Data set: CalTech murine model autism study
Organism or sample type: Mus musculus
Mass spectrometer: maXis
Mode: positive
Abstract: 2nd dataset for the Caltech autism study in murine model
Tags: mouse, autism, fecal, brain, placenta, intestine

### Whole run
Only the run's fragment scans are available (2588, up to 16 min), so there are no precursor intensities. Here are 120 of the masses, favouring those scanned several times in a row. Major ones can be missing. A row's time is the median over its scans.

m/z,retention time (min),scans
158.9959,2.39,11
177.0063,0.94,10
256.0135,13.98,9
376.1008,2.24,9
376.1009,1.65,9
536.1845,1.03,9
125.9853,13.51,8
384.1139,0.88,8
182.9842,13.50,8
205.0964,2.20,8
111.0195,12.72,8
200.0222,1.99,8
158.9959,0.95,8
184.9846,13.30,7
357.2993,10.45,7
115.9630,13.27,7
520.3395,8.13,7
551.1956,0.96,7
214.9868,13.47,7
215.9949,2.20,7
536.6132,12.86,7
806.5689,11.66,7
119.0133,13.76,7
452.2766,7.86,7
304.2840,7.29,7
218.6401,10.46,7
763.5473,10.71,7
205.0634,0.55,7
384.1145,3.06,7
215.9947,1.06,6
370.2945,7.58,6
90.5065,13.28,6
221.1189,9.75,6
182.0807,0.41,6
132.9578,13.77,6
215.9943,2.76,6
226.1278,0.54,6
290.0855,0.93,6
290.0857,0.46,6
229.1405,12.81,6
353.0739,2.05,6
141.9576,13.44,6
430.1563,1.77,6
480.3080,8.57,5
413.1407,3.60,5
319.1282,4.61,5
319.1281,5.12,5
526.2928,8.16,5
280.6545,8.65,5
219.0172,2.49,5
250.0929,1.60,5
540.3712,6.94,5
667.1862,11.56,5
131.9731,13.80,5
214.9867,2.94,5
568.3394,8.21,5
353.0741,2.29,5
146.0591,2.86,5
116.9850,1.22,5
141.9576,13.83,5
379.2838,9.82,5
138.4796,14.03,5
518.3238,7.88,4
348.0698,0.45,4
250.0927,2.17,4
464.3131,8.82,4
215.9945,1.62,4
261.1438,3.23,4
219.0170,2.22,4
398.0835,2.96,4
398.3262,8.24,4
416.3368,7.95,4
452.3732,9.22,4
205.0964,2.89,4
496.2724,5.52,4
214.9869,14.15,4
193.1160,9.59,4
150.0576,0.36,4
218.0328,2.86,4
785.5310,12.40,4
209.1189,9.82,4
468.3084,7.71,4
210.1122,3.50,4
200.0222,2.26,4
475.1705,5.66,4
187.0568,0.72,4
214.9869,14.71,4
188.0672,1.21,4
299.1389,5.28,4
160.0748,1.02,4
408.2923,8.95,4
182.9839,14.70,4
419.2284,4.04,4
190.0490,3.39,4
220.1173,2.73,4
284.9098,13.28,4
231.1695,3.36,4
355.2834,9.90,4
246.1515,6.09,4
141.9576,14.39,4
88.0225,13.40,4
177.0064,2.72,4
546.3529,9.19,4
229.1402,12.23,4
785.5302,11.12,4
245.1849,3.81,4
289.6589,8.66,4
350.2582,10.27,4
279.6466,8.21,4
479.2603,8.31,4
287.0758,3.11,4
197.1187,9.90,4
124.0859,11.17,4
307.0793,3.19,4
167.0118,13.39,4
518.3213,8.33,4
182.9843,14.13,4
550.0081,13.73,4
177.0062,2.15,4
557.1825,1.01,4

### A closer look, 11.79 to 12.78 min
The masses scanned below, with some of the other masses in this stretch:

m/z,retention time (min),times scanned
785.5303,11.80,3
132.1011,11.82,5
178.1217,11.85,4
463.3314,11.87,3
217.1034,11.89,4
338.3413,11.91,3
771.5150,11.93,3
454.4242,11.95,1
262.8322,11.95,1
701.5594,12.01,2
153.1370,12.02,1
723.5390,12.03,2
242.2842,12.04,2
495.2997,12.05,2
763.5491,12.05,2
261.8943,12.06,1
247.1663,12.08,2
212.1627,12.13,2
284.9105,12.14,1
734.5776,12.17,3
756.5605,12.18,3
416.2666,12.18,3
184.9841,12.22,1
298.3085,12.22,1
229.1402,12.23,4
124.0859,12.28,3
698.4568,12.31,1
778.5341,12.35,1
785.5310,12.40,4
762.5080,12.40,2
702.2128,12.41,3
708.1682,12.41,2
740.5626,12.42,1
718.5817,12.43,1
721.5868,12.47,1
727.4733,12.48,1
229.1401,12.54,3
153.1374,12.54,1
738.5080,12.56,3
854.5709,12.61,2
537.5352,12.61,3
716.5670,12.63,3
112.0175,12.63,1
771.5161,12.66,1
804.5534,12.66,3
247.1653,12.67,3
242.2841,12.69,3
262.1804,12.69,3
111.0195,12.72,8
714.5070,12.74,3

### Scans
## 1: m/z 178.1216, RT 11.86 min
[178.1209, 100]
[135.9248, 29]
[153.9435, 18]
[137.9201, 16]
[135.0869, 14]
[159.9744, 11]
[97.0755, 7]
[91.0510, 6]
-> The ion is C11H16NO+. A better scan would help confirm this.

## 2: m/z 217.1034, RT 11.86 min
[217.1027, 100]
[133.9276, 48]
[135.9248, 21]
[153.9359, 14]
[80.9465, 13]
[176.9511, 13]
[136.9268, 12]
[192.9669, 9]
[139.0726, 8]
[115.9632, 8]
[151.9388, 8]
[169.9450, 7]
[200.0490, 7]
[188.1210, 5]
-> Likely inorganic or metal-containing ion. A better scan would help confirm this. (p = 0.75)

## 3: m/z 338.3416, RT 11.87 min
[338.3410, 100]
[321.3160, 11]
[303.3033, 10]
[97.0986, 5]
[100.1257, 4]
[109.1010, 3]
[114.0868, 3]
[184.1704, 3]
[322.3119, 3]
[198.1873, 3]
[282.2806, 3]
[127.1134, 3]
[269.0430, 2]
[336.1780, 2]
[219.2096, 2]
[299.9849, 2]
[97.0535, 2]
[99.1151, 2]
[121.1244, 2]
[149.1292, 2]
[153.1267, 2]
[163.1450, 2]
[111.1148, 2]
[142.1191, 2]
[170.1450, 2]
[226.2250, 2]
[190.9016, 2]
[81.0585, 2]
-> Best ion formula, uncertain: C22H44NO+.

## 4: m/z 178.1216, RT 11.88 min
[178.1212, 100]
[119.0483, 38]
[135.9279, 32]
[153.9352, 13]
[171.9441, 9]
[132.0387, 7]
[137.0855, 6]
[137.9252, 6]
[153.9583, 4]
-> Best ion formula, uncertain: C11H16NO+.

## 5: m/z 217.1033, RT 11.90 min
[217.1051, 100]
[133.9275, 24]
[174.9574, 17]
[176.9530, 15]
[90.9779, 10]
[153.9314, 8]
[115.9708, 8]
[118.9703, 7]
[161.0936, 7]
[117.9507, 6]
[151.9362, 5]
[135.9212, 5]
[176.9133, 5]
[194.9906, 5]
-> Likely inorganic or metal-containing ion. A better scan would help confirm this. (p = 0.63)

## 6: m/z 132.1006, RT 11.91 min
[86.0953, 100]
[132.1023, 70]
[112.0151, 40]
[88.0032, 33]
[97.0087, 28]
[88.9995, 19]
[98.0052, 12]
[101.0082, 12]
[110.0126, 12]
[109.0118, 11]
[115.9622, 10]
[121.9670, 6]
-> Mass differences fit CH2O2 to 86.0953. By mass alone: 86.0953 C5H12N+.

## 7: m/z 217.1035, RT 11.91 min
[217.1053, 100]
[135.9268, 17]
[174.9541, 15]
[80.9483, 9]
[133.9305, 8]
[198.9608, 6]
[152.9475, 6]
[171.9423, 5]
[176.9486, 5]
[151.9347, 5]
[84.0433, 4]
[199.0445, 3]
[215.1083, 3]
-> Likely inorganic or metal-containing ion. A better scan would help confirm this. (p = 0.75)

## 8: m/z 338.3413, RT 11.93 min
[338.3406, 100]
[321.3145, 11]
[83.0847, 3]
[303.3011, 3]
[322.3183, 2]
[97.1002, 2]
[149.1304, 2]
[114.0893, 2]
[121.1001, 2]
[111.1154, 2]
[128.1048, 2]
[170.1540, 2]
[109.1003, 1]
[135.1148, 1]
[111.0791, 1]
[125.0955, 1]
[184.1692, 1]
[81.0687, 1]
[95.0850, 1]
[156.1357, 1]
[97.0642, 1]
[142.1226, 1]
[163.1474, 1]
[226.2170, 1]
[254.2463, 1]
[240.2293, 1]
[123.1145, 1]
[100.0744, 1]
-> C22H44NO+; most likely C22H43NO as [M+H]+. No structure assigned. (p = 0.98).
Fragment ions:
81.0687 = C6H9+
83.0847 = C6H11+
95.0850 = C7H11+
97.0642 = C6H9O+
97.1002 = C7H13+
100.0744 = C5H10NO+
109.1003 = C8H13+
111.0791 = C7H11O+
111.1154 = C8H15+
121.1001 = C9H13+
125.0955 = C8H13O+
142.1226 = C8H16NO+
163.1474 = C12H19+
184.1692 = C11H22NO+
254.2463 = C16H32NO+ (loss of C6H12)
321.3145 = C22H41O+ (loss of NH3)
338.3406 = precursor

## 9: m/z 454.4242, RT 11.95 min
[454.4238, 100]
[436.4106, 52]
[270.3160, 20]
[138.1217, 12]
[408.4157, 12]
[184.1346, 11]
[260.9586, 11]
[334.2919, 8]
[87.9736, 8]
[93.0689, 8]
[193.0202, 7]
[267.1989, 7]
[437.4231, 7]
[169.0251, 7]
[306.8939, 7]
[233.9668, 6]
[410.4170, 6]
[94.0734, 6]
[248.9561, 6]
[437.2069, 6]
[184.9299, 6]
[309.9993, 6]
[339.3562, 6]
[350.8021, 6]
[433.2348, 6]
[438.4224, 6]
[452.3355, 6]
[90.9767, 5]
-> The ion is C28H56NO3+.

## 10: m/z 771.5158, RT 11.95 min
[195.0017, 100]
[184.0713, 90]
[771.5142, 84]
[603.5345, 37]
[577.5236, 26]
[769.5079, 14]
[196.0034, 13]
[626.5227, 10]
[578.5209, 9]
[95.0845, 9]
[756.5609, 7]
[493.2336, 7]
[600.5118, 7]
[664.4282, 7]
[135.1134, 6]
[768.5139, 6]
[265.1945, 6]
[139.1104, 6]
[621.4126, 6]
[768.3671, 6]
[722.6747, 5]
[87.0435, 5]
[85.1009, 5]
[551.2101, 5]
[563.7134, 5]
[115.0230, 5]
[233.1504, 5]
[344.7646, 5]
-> By mass alone: 95.0845 C7H11+, 87.0435 C4H7O2+, 85.1009 C6H13+.

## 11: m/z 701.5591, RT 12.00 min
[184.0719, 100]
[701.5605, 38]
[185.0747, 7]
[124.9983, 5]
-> [M+H]+ of SM 34:2;O2, C39H77N2O6P. (p = 0.99).
Fragment ions:
184.0719 = C5H15NO4P+
701.5605 = precursor

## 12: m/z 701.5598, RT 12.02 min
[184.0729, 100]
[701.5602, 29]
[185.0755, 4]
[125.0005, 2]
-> [M+H]+ of SM 34:2;O2, C39H77N2O6P. (p = 0.99).
Fragment ions:
184.0729 = C5H15NO4P+
701.5602 = precursor

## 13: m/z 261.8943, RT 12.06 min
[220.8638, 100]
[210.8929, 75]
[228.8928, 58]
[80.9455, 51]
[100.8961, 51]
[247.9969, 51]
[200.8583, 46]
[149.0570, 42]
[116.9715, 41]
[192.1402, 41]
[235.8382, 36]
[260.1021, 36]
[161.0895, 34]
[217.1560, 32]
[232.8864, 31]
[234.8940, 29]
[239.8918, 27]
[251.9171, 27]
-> Likely inorganic or metal-containing ion. (p = 0.65)

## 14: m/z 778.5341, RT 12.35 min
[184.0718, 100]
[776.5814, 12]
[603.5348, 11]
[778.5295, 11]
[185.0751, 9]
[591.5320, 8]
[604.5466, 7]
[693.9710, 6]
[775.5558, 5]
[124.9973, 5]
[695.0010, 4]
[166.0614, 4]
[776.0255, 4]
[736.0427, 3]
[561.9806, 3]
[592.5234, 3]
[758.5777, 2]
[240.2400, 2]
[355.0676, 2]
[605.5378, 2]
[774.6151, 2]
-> phosphatidylcholine; PC 36:6; C44H76NO8P; [M+H]+.
Fragment ions:
184.0718 = C5H15NO4P+
591.5320 = C38H71O4+
603.5348 = C42H69NO+•
778.5295 = precursor

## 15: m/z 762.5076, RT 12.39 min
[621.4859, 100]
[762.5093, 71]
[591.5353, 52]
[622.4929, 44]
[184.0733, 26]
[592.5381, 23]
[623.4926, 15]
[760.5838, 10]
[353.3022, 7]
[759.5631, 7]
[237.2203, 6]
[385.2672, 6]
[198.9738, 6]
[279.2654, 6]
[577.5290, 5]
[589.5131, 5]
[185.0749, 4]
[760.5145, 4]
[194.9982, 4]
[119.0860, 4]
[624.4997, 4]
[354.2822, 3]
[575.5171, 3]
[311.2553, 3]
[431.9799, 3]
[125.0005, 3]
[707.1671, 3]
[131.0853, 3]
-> Formula only (level 4): ion C43H73NO8P+; adduct uncertain.
Fragment ions:
237.2203 = C16H29O+
279.2654 = C19H35O+
353.3022 = C22H41O3+
577.5290 = C41H69O+
589.5131 = C38H69O4+
591.5353 = C41H69NO+•
621.4859 = C41H65O4+
622.4929 = C37H69NO4P+
762.5093 = precursor

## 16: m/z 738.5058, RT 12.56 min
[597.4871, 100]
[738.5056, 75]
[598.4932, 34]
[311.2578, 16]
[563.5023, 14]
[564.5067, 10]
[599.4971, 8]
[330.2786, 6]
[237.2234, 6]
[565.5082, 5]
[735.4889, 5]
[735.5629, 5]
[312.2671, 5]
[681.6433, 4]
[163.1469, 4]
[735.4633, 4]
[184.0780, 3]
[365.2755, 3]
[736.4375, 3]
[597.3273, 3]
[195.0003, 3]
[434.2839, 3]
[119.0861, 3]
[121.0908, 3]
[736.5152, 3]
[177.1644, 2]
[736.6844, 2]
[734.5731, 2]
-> PE 36:5, C41H72NO8P, [M+H]+; phosphatidylethanolamine by its class-specific fragments. Only the total of carbons and double bonds is known.
Fragment ions:
311.2578 = C22H33N+•
312.2671 = C22H34N+
738.5056 = precursor

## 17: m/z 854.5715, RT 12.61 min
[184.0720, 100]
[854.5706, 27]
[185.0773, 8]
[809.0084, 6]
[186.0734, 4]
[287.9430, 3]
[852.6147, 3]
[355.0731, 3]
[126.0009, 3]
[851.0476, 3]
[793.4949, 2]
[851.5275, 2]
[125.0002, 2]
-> phosphatidylcholine; PC 42:10; C50H80NO8P; [M+H]+. Only the total of carbons and double bonds is known.
Fragment ions:
184.0720 = C5H15NO4P+
854.5706 = precursor

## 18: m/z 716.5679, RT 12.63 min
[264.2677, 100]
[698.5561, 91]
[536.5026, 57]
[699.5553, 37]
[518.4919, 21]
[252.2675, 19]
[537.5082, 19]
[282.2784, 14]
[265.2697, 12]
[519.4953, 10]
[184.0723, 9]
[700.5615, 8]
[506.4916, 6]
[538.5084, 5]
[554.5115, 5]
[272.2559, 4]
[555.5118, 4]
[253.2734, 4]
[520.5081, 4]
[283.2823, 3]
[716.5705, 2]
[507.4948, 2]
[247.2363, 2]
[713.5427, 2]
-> C40H78NO9+; most likely C40H77NO9 as [M+H]+. No structure assigned. (p = 0.97). Class: Sphingolipids.
Fragment ions:
252.2675 = C17H34N+
264.2677 = C18H34N+
272.2559 = C16H34NO2+
282.2784 = C18H36NO+
506.4916 = C33H64NO2+
518.4919 = C34H64NO2+
536.5026 = C34H66NO3+
554.5115 = C34H68NO4+
555.5118 = C38H67O2+
716.5705 = precursor

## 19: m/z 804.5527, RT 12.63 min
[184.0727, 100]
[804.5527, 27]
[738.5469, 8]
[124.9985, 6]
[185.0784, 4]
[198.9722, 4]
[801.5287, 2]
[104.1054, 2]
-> Fragments are those of a phosphatidylcholine. Mass fits PC 38:7, C46H78NO8P, as [M+H]+.
Fragment ions:
124.9985 = C2H6O4P+
184.0727 = C5H15NO4P+
804.5527 = precursor

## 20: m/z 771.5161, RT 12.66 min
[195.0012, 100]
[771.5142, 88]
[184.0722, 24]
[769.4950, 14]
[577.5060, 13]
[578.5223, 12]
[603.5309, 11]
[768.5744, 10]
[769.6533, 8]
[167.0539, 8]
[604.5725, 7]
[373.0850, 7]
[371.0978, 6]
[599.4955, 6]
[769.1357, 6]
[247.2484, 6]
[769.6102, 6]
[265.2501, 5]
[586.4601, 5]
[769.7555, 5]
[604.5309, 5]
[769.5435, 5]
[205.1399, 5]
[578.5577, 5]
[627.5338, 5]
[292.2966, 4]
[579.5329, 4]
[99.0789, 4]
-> Best ion formula, uncertain: C42H76O10P+.

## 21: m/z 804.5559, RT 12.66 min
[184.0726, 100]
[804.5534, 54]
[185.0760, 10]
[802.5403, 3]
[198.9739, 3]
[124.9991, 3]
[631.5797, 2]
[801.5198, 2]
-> Lipid: PC 38:7 (C46H78NO8P, [M+H]+). Sum composition; the individual chains are not resolved.
Fragment ions:
184.0726 = C5H15NO4P+
804.5534 = precursor

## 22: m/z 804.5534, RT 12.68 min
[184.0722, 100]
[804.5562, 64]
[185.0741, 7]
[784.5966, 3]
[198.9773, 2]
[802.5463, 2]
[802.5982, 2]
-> [M+H]+ of PC 38:7, C46H78NO8P (rule-based lipid annotation). Only the total of carbons and double bonds is known.
Fragment ions:
184.0722 = C5H15NO4P+
804.5562 = precursor

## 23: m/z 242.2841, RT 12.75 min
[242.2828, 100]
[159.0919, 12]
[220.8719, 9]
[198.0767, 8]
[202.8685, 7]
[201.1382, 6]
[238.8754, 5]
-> Best ion formula, uncertain: C16H36N+. A better scan would help confirm this.

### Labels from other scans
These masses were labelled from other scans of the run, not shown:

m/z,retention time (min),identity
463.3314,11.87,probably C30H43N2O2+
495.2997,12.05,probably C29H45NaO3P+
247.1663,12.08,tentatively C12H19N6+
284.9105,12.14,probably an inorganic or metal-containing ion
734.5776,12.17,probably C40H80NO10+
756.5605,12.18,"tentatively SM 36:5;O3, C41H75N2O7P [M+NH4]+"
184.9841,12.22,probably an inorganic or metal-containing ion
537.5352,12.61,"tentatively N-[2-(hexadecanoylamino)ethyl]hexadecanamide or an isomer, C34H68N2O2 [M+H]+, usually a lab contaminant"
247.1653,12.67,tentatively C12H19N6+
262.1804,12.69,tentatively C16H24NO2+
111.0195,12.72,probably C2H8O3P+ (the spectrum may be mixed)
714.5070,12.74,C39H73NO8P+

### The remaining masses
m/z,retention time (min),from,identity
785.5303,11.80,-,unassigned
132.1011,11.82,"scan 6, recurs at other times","unassigned (perhaps background, or a peak's tail)"
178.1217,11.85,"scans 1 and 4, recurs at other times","probably C11H16NO+ (perhaps background, or a peak's tail)"
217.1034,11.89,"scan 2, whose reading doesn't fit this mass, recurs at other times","unassigned (perhaps background, or a peak's tail)"
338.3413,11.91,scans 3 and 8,probably C22H43NO [M+H]+
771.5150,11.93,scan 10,unassigned
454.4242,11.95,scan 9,probably C28H56NO3+
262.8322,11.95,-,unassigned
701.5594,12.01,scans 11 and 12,"SM 34:2;O2, C39H77N2O6P [M+H]+"
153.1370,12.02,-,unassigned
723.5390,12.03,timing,probably [M+Na]+ of the molecule that gives 701.5594 (SM 34:2;O2)
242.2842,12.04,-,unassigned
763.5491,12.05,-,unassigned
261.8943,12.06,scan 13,probably an inorganic or metal-containing ion
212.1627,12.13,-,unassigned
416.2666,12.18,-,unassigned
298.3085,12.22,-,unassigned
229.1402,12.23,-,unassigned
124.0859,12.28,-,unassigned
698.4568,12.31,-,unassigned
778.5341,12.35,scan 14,"PC 36:6, C44H76NO8P [M+H]+"
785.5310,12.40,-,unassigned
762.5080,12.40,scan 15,C43H73NO8P+
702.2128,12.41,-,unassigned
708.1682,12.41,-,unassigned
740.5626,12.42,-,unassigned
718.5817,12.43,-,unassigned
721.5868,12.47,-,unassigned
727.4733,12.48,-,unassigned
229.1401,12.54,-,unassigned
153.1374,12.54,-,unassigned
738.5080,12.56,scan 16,"PE 36:5, C41H72NO8P [M+H]+"
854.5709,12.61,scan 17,"PC 42:10, C50H80NO8P [M+H]+"
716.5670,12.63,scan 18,probably C40H77NO9 [M+H]+
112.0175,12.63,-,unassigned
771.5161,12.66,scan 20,tentatively C42H76O10P+
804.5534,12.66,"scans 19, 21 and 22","PC 38:7, C46H78NO8P [M+H]+"
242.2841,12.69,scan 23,tentatively C16H36N+

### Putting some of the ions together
- At 12.01 min, 2 masses probably come from one molecule, SM 34:2;O2 (C39H77N2O6P): 701.5594 [M+H]+ and 723.5390 [M+Na]+.